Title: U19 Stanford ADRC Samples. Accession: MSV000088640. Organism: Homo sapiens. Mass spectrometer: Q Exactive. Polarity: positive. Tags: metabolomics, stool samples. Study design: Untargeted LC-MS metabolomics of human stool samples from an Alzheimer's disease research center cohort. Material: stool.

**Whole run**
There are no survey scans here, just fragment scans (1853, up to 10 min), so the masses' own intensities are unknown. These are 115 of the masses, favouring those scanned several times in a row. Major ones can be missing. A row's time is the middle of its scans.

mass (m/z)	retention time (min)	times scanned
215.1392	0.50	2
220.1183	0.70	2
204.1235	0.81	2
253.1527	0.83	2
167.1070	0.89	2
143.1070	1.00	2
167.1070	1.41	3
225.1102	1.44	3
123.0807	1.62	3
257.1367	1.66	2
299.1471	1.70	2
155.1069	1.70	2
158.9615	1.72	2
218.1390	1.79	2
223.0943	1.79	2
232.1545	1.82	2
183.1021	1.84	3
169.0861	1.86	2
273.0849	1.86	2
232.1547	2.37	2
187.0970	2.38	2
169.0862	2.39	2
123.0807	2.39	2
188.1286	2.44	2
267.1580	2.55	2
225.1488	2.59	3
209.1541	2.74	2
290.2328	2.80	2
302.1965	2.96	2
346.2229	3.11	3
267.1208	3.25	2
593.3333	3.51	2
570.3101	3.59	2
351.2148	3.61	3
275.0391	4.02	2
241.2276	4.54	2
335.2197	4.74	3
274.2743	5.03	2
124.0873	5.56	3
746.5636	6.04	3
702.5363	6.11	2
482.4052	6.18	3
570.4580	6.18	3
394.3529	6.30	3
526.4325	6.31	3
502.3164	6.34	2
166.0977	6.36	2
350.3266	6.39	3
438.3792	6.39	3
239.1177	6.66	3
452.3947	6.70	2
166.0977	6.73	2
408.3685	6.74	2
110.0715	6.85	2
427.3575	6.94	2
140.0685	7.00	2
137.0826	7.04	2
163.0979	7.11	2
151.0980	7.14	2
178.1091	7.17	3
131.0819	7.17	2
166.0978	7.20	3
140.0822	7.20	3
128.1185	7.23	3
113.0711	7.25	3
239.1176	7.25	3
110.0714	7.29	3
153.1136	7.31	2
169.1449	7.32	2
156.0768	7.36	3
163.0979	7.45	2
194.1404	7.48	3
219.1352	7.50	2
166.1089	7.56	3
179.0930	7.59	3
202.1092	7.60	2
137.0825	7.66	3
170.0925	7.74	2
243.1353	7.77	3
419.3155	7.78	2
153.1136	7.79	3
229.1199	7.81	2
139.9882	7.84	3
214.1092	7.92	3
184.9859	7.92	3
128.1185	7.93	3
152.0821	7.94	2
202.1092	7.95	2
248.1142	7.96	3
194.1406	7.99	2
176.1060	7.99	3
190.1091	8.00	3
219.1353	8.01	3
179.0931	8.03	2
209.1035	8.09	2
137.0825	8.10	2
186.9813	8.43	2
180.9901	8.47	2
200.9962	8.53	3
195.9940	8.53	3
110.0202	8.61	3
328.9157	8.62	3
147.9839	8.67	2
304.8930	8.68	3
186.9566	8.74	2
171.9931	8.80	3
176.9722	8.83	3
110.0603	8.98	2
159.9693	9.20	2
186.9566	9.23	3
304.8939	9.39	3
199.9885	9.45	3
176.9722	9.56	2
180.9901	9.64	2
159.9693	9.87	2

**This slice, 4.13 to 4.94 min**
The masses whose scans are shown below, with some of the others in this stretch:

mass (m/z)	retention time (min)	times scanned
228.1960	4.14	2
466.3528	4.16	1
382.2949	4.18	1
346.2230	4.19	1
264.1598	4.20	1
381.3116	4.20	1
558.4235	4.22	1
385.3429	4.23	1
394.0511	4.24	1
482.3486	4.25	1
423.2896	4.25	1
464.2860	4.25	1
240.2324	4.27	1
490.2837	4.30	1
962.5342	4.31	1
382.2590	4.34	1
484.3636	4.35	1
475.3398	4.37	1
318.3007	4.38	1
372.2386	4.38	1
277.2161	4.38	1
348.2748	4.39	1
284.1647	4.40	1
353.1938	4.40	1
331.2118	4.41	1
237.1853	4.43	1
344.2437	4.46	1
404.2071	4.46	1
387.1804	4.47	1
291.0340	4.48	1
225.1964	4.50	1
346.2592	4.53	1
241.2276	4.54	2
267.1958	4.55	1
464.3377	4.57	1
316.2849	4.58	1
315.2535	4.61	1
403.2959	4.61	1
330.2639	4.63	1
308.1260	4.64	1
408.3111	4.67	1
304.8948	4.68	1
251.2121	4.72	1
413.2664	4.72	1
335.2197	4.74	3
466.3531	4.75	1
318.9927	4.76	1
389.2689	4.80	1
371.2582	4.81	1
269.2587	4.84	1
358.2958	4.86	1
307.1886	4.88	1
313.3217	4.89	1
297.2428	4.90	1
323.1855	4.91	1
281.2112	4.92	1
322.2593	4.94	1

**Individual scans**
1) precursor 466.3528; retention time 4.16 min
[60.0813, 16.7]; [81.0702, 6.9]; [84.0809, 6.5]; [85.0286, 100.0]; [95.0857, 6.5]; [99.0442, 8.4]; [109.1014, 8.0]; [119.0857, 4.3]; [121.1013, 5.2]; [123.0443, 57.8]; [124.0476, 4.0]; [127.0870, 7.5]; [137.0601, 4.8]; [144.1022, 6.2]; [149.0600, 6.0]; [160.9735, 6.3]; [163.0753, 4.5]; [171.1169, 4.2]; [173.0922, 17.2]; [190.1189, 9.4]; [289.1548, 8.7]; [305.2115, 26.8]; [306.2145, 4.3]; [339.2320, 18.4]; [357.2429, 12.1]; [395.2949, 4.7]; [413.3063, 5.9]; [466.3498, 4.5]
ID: Peaks explained: 305.2115 C19H29O3+, 123.0443 C7H7O2+, 85.0286 C4H5O2+. acylcarnitine; CAR 20:3;O; C27H47NO5; [M+H]+.

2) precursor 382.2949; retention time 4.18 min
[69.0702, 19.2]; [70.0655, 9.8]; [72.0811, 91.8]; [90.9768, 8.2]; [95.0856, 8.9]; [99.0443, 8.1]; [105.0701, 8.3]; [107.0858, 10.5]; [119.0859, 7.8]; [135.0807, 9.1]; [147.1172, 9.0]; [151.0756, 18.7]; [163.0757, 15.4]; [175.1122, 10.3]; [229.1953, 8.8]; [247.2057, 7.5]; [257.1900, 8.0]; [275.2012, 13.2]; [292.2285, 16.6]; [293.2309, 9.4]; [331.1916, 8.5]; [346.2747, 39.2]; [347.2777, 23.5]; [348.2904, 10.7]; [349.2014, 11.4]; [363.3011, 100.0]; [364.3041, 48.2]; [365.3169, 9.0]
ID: Losses from the precursor: 2 H2O to 346.2747. Best ion formula, uncertain: C22H40NO4+. This scan alone may not settle the call. Confidence 0.66.

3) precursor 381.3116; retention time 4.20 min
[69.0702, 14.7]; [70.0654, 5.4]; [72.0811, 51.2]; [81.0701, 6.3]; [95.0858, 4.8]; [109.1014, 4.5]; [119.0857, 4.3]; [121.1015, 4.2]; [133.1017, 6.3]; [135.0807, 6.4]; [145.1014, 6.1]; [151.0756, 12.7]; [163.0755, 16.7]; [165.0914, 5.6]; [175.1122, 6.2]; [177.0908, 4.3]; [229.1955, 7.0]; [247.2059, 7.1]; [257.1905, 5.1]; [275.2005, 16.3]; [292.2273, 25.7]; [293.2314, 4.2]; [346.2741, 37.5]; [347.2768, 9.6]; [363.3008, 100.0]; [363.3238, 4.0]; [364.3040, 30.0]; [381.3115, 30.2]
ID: Fragment formulas: 363.3008 C22H39N2O2+, 346.2741 C22H36NO2+, 292.2273 C18H30NO2+, 163.0755 C10H11O2+, 72.0811 C4H10N+, 69.0702 C5H9+. Ion C22H41N2O3+, likely [M+H]+ of C22H40N2O3; structure open. Confidence 0.93.

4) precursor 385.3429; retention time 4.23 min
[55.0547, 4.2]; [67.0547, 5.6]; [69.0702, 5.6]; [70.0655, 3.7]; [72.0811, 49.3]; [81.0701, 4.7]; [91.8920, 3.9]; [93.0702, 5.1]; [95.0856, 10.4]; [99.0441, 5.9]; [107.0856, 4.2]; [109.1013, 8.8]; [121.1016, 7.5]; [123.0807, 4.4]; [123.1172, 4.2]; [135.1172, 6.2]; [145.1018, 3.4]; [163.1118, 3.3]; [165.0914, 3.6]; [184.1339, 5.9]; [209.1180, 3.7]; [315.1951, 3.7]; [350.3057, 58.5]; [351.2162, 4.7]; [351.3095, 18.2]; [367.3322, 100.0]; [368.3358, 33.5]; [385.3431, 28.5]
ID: Assigned ions: 367.3322 C22H43N2O2+, 350.3057 C22H40NO2+, 72.0811 C4H10N+. Ion C22H45N2O3+, likely [M+H]+ of C22H44N2O3; structure open. Confidence 0.95.

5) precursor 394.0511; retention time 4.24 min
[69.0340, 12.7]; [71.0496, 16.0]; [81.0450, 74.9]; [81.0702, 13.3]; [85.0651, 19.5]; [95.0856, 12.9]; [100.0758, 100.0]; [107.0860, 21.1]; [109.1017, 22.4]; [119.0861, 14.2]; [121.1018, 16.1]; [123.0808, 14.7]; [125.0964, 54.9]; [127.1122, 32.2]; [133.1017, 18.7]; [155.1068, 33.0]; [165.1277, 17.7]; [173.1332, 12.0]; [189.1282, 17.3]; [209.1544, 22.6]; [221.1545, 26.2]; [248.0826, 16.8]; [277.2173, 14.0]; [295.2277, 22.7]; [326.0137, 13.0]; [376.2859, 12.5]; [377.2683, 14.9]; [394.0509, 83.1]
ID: Small ions: 155.1068 C9H15O2+, 127.1122 C8H15O+, 125.0964 C8H13O+, 100.0758 C5H10NO+, 81.0450 C4H5N2+. Ranked ion formulas (unconfirmed): C15H17BrN5O3+, score 0.13. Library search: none.

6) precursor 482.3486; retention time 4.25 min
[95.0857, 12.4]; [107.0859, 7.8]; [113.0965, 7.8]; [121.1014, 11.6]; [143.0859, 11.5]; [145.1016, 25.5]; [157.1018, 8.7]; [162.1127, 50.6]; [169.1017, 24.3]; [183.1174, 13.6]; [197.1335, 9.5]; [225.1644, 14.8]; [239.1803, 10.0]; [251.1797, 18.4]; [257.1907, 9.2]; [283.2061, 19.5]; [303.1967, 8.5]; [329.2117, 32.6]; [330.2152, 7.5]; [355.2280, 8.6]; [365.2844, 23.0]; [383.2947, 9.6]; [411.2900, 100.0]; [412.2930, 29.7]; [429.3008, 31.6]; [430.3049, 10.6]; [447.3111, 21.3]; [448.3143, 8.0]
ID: Fragments: 429.3008 C27H41O4+, 411.2900 C27H39O3+, 162.1127 C7H16NO3+. Composition C27H48NO6+; not identified further. Confidence 0.99.

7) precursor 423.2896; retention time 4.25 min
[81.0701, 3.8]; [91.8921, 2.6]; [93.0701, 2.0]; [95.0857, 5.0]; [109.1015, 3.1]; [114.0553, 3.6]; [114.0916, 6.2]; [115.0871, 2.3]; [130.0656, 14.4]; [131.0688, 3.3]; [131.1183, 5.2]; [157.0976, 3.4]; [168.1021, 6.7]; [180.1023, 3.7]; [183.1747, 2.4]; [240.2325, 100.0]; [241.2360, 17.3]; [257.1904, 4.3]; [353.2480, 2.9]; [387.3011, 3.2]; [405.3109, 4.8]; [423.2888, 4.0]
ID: Likely CCCCCCCCCCCC(=O)NCCC[N+](C)(C)CC(O)CS(=O)(=O)[O-] or a close isomer (C20H42N2O5S, [M+H]+). Confidence 0.71. Class: Fatty Acyls.

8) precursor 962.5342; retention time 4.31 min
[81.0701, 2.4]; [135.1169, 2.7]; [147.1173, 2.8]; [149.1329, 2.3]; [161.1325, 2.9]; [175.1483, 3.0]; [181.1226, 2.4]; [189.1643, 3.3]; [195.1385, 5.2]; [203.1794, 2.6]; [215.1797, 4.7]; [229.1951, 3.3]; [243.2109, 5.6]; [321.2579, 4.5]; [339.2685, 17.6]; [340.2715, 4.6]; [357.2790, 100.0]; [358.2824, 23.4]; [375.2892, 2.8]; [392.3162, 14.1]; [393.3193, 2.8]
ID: Likely CC(CCC(=O)O)C1CCC2C3CCC4CC(OS(=O)(=O)O)CCC4(C)C3CC(O)C12C or a close isomer (C24H40O7S, [2M+NH4]+). This ion alone may not settle the call. Confidence 0.78.

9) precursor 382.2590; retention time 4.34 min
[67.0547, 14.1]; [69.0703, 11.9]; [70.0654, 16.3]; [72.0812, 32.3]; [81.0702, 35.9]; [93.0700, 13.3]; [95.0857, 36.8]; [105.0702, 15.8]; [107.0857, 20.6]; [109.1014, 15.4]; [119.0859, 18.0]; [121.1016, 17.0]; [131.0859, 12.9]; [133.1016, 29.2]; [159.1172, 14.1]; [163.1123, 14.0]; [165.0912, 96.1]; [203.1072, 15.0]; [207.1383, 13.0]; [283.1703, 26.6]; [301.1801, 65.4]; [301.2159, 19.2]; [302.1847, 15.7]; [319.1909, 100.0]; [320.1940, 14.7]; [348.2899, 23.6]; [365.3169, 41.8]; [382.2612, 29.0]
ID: Composition C21H36NO5+; not identified further. Confidence 0.99.

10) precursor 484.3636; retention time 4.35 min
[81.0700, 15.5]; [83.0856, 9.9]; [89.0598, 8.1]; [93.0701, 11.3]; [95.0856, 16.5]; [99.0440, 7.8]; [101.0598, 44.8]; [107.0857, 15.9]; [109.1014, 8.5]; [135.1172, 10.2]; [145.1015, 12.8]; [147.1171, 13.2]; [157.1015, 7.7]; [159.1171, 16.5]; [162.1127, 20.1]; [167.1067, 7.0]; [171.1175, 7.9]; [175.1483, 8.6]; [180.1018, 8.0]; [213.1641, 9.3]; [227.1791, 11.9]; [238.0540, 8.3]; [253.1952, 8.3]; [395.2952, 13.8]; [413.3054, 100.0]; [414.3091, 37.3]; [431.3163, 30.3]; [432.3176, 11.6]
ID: Assigned ions: 431.3163 C27H43O4+, 413.3054 C27H41O3+, 162.1127 C7H16NO3+, 159.1171 C12H15+, 101.0598 C5H9O2+, 95.0856 C7H11+. Composition C27H50NO6+; not identified further. Confidence 0.99.

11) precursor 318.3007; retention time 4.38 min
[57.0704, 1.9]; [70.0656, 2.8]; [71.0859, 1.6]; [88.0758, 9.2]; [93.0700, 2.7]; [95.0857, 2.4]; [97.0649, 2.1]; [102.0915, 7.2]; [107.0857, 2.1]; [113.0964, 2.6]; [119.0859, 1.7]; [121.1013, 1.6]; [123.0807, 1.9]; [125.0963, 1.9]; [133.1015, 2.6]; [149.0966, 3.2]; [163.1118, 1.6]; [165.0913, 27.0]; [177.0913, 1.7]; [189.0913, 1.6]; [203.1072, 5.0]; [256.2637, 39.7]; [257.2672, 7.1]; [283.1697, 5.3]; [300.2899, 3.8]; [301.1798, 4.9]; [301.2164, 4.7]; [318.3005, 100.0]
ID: Fragment formulas: 300.2899 C18H38NO2+, 256.2637 C16H34NO+, 102.0915 C5H12NO+, 93.0700 C7H9+, 88.0758 C4H10NO+, 70.0656 C4H8N+. Composition C18H40NO3+; not identified further. Confidence 0.96.

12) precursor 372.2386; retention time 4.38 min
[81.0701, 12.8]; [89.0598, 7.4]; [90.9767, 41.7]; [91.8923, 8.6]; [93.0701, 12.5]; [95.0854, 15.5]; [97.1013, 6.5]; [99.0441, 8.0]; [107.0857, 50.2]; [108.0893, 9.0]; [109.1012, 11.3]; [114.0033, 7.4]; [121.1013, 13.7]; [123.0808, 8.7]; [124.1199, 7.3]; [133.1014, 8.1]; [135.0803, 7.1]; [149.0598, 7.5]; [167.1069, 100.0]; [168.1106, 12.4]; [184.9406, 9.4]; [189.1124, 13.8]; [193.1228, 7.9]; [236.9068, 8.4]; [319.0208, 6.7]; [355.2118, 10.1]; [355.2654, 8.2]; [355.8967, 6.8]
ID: Fragments: 189.1124 C9H17O4+, 167.1069 C10H15O2+, 107.0857 C8H11+, 95.0854 C7H11+. Ion C19H34NO6+, likely [M+NH4]+ of C19H30O6; structure open. Confidence 0.93.

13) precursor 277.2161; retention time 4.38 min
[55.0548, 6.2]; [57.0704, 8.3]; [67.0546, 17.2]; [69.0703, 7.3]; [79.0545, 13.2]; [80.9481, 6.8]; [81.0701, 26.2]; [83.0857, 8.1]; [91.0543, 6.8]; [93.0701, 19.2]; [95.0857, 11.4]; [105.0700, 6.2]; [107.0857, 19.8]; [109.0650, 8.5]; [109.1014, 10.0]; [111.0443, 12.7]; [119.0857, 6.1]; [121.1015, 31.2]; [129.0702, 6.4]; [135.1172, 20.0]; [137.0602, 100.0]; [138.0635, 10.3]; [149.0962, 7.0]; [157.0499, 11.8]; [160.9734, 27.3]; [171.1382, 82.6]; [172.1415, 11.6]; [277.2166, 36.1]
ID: Fragment formulas: 171.1382 C10H19O2+, 137.0602 C8H9O2+, 135.1172 C10H15+, 121.1015 C9H13+, 107.0857 C8H11+, 81.0701 C6H9+. Composition C18H29O2+; not identified further. Confidence 1.00.

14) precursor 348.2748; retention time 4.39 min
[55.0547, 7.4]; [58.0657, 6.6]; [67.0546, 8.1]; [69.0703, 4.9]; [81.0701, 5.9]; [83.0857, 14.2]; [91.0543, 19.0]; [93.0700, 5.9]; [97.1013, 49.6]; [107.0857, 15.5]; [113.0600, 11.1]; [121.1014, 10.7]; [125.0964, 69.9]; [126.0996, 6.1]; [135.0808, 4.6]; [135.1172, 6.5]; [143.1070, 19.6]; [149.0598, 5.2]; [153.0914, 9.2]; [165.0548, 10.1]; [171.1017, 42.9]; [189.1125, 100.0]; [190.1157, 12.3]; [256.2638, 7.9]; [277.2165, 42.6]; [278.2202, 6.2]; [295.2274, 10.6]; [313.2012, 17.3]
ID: Fragment formulas: 189.1125 C9H17O4+, 171.1017 C9H15O3+, 125.0964 C8H13O+, 97.1013 C7H13+. Ion C18H38NO5+, likely [M+NH4]+ of C18H34O5; structure open. Confidence 0.95.

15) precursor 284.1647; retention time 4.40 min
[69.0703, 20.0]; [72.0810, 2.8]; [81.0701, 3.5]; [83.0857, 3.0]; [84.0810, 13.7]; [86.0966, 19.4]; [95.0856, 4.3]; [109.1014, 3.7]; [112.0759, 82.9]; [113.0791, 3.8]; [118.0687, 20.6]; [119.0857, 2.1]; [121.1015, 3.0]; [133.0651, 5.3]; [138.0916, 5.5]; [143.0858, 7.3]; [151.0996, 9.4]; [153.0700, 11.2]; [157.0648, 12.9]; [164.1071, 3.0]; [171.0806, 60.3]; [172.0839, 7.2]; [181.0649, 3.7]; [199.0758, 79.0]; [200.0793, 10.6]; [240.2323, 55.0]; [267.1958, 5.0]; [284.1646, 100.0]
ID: Peaks explained: 199.0758 C13H11O2+, 171.0806 C12H11O+, 112.0759 C6H10NO+. Ion C18H22NO2+, likely [M+H]+ of C18H21NO2; structure open. Confidence 0.95.
Chance of each structure for C18H21NO2 [M+H]+: O=C(C=CC=CC=Cc1ccc(O)cc1)N1CCCCC1 (in silico): 14%; none of these: 86%

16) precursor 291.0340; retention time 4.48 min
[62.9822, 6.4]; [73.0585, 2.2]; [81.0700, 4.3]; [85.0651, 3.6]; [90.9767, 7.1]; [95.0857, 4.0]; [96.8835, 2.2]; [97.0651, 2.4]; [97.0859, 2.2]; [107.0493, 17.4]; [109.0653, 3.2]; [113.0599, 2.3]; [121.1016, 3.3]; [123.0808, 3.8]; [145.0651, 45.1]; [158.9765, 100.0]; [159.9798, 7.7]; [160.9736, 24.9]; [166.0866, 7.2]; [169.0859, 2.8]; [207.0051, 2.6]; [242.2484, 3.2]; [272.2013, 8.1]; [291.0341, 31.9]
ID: Best ion formula, uncertain: C16H13Cl2O+. Confidence 0.89.

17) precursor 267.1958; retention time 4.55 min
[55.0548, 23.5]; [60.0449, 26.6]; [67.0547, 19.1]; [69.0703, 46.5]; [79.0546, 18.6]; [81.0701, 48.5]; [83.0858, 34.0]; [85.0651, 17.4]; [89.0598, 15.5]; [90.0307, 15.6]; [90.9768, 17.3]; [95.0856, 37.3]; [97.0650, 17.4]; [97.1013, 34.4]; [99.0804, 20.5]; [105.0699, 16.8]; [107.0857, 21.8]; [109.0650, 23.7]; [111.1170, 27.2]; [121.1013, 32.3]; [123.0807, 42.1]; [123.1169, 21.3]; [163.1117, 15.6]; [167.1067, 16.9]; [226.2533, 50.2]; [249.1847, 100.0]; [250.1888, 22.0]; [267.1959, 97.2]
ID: Losses from the precursor: H2O to 249.1847. Fragment formulas: 249.1847 C16H25O2+, 81.0701 C6H9+, 69.0703 C5H9+. Ion C16H27O3+, likely [M+H]+ of C16H26O3; structure open. Confidence 0.72.
Chance of each structure for C16H26O3 [M+H]+: 9-(5-ethyl-3-methylfuran-2-yl)nonanoic acid, CCc1cc(C)c(CCCCCCCCC(=O)O)o1: 7%; 3,4-Dimethyl-5-propyl-2-furanheptanoic acid, CCCc1oc(CCCCCCC(=O)O)c(C)c1C: 4%; 9-(5-propylfuran-2-yl)nonanoic acid, CCCc1ccc(CCCCCCCCC(=O)O)o1: 3%; none of these: 86%

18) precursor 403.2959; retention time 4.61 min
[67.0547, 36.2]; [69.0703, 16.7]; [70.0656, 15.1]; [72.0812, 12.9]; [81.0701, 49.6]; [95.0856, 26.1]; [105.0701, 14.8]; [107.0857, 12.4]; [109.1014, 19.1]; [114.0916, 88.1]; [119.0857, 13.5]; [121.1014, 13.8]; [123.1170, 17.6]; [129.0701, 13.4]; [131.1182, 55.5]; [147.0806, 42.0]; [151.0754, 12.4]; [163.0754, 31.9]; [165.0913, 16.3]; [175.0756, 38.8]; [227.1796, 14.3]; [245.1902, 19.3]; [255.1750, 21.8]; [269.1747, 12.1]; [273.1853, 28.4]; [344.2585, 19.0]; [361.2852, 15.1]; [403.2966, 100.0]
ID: Losses from the precursor: C2H2O to 361.2852. Best ion formula, uncertain: C24H39N2O3+. Confidence 0.52.

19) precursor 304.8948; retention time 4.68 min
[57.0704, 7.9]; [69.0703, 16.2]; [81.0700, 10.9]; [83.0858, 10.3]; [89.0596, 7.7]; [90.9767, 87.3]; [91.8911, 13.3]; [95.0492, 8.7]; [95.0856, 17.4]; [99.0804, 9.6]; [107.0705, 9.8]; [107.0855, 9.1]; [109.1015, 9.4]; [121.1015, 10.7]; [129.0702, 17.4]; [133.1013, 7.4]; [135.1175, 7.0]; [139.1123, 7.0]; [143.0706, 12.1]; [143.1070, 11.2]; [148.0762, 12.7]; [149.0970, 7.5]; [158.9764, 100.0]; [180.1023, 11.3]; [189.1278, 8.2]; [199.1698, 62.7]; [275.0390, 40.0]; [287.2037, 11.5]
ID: Small ions: 99.0804 C6H11O+, 95.0856 C7H11+, 83.0858 C6H11+, 81.0700 C6H9+, 69.0703 C5H9+. Formula: undetermined. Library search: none.

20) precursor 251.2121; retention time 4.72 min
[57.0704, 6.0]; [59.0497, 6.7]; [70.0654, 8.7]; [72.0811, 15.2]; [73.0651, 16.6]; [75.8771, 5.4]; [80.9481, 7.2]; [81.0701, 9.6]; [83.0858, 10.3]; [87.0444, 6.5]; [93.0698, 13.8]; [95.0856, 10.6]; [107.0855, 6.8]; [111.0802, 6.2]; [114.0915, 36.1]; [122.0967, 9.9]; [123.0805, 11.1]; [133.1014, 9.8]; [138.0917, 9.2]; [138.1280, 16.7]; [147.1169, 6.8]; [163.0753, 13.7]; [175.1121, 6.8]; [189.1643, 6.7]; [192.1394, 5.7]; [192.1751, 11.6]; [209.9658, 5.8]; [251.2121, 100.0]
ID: Losses from the precursor: C3H9N to 192.1394. Ranked ion formulas (unconfirmed): C15H27N2O+, score 0.55. The first would be C15H26N2O as [M+H]+. Under C15H27N2O+: fragments: 138.1280 C9H16N+, 114.0915 C6H12NO+, 73.0651 C4H9O+. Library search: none.

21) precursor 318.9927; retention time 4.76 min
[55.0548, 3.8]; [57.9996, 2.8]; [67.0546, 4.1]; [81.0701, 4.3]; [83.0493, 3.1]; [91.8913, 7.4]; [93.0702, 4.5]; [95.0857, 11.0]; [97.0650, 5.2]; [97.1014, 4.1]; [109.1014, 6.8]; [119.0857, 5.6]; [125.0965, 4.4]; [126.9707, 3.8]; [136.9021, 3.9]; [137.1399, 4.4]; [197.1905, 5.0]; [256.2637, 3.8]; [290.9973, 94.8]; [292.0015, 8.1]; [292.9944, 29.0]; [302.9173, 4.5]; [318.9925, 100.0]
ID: Losses from the precursor: CO to 290.9973. Small ions: 109.1014 C8H13+, 97.0650 C6H9O+, 95.0857 C7H11+. Formula: undetermined. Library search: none.

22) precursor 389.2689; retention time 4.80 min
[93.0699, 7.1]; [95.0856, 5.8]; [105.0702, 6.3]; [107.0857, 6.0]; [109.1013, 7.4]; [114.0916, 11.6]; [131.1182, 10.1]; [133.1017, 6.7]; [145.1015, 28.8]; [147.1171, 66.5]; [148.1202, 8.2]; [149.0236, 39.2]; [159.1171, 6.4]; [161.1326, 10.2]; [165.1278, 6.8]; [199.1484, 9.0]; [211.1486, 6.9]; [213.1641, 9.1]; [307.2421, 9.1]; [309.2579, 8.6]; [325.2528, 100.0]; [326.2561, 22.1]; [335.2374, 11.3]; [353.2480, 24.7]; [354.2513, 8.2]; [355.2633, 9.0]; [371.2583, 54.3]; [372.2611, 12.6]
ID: Losses from the precursor: H2O to 371.2583, 2 H2O to 353.2480, 3 H2O to 335.2374, CH2O2 + H2O to 325.2528. Ion C24H37O4+, likely [M+H]+ of C24H36O4; structure open. Confidence 0.84.
Chance of each structure for C24H36O4 [M+H]+: 3,12-Diketocholanic acid, CC(CCC(=O)O)C1CCC2C3CCC4CC(=O)CCC4(C)C3CC(=O)C12C: 46%; 7,12-Dioxo-5beta-cholan-24-oic acid, CC(CCC(=O)O)C1CCC2C3C(=O)CC4CCCCC4(C)C3CC(=O)C12C: 4%; none of these: 50%

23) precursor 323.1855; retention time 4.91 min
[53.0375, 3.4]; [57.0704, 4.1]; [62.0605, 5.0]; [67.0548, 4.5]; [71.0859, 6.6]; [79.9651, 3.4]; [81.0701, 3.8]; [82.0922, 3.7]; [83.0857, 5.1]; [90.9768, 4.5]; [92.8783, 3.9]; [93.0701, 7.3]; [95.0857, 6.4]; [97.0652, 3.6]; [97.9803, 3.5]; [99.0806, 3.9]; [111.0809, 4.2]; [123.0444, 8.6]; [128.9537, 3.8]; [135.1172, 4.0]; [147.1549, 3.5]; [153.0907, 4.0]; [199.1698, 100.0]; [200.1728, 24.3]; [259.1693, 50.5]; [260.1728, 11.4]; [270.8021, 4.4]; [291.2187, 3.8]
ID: Losses from the precursor: CH2O2 + H2O to 259.1693. Fragment formulas: 259.1693 C17H23O2+, 199.1698 C12H23O2+, 123.0444 C7H7O2+. Best ion formula, uncertain: C18H27O5+. Confidence 0.65.

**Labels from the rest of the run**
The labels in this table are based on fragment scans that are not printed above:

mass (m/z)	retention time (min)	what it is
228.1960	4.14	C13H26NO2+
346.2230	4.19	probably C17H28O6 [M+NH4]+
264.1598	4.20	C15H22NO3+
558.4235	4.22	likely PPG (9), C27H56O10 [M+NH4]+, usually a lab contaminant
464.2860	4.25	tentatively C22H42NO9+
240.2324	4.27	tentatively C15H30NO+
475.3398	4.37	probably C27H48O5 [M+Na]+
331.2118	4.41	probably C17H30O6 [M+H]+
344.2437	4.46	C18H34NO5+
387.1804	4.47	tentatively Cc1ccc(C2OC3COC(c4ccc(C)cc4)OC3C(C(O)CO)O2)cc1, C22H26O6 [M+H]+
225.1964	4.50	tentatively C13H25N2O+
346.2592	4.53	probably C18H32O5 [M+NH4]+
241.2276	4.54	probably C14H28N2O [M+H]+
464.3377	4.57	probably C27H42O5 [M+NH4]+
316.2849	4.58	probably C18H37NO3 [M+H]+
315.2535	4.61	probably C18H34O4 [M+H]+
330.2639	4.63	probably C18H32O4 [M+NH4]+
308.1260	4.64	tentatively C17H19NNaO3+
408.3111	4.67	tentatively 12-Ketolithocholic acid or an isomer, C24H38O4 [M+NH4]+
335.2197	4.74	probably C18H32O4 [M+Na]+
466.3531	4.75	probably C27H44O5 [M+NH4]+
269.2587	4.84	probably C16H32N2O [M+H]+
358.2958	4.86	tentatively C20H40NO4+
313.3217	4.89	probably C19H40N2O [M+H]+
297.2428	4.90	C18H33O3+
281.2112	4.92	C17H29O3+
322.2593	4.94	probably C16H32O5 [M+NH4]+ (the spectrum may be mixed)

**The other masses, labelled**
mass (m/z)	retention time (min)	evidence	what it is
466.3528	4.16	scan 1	CAR 20:3;O, C27H47NO5 [M+H]+
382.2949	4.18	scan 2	tentatively C22H40NO4+
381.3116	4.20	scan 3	probably C22H40N2O3 [M+H]+
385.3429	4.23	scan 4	probably C22H44N2O3 [M+H]+
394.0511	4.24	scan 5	no label
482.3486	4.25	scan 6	C27H48NO6+
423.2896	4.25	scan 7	likely CCCCCCCCCCCC(=O)NCCC[N+](C)(C)CC(O)CS(=O)(=O)[O-] or an isomer, C20H42N2O5S [M+H]+, usually a lab contaminant
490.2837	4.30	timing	probably [M+NH4]+ of the molecule that gives 962.5342 (C24H40O7S)
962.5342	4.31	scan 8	likely CC(CCC(=O)O)C1CCC2C3CCC4CC(OS(=O)(=O)O)CCC4(C)C3CC(O)C12C or an isomer, C24H40O7S [2M+NH4]+
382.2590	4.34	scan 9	C21H36NO5+
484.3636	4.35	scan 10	C27H50NO6+
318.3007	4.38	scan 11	C18H40NO3+
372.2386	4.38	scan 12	probably C19H30O6 [M+NH4]+
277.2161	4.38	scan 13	C18H29O2+
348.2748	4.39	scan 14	probably C18H34O5 [M+NH4]+
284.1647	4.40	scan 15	probably C18H21NO2 [M+H]+
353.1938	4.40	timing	probably [M+Na]+ of the molecule that gives 331.2118 (C17H30O6)
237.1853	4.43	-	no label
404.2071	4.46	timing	probably [M+NH4]+ of the molecule that gives 387.1804 (C22H26O6)
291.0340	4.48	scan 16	tentatively C16H13Cl2O+
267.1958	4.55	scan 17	probably C16H26O3 [M+H]+
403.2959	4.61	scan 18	tentatively C24H39N2O3+
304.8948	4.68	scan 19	no label
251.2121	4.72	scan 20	no label
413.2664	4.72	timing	probably [M+Na]+ of the molecule that gives 408.3111 (tentatively 12-Ketolithocholic acid or an isomer)
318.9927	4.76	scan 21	no label
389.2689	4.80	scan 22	probably C24H36O4 [M+H]+
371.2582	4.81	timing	probably [M+H-H2O]+ of the molecule that gives 389.2689 (C24H36O4)
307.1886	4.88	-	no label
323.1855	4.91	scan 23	tentatively C18H27O5+

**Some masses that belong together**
- At 4.31 min, 2 masses probably come from one molecule, likely CC(CCC(=O)O)C1CCC2C3CCC4CC(OS(=O)(=O)O)CCC4(C)C3CC(O)C12C or an isomer (C24H40O7S): 962.5342 [2M+NH4]+ and 490.2837 [M+NH4]+.
- At 4.41 min, 2 masses probably come from one molecule, C17H30O6: 331.2118 [M+H]+ and 353.1938 [M+Na]+.
- At 4.47 min, 2 masses probably come from one molecule, tentatively Cc1ccc(C2OC3COC(c4ccc(C)cc4)OC3C(C(O)CO)O2)cc1 (C22H26O6): 387.1804 [M+H]+ and 404.2071 [M+NH4]+.
- At 4.67 min, 2 masses probably come from one molecule, tentatively 12-Ketolithocholic acid or an isomer (C24H38O4): 408.3111 [M+NH4]+ and 413.2664 [M+Na]+.
- At 4.80 min, 2 masses probably come from one molecule, C24H36O4: 389.2689 [M+H]+ and 371.2582 [M+H-H2O]+.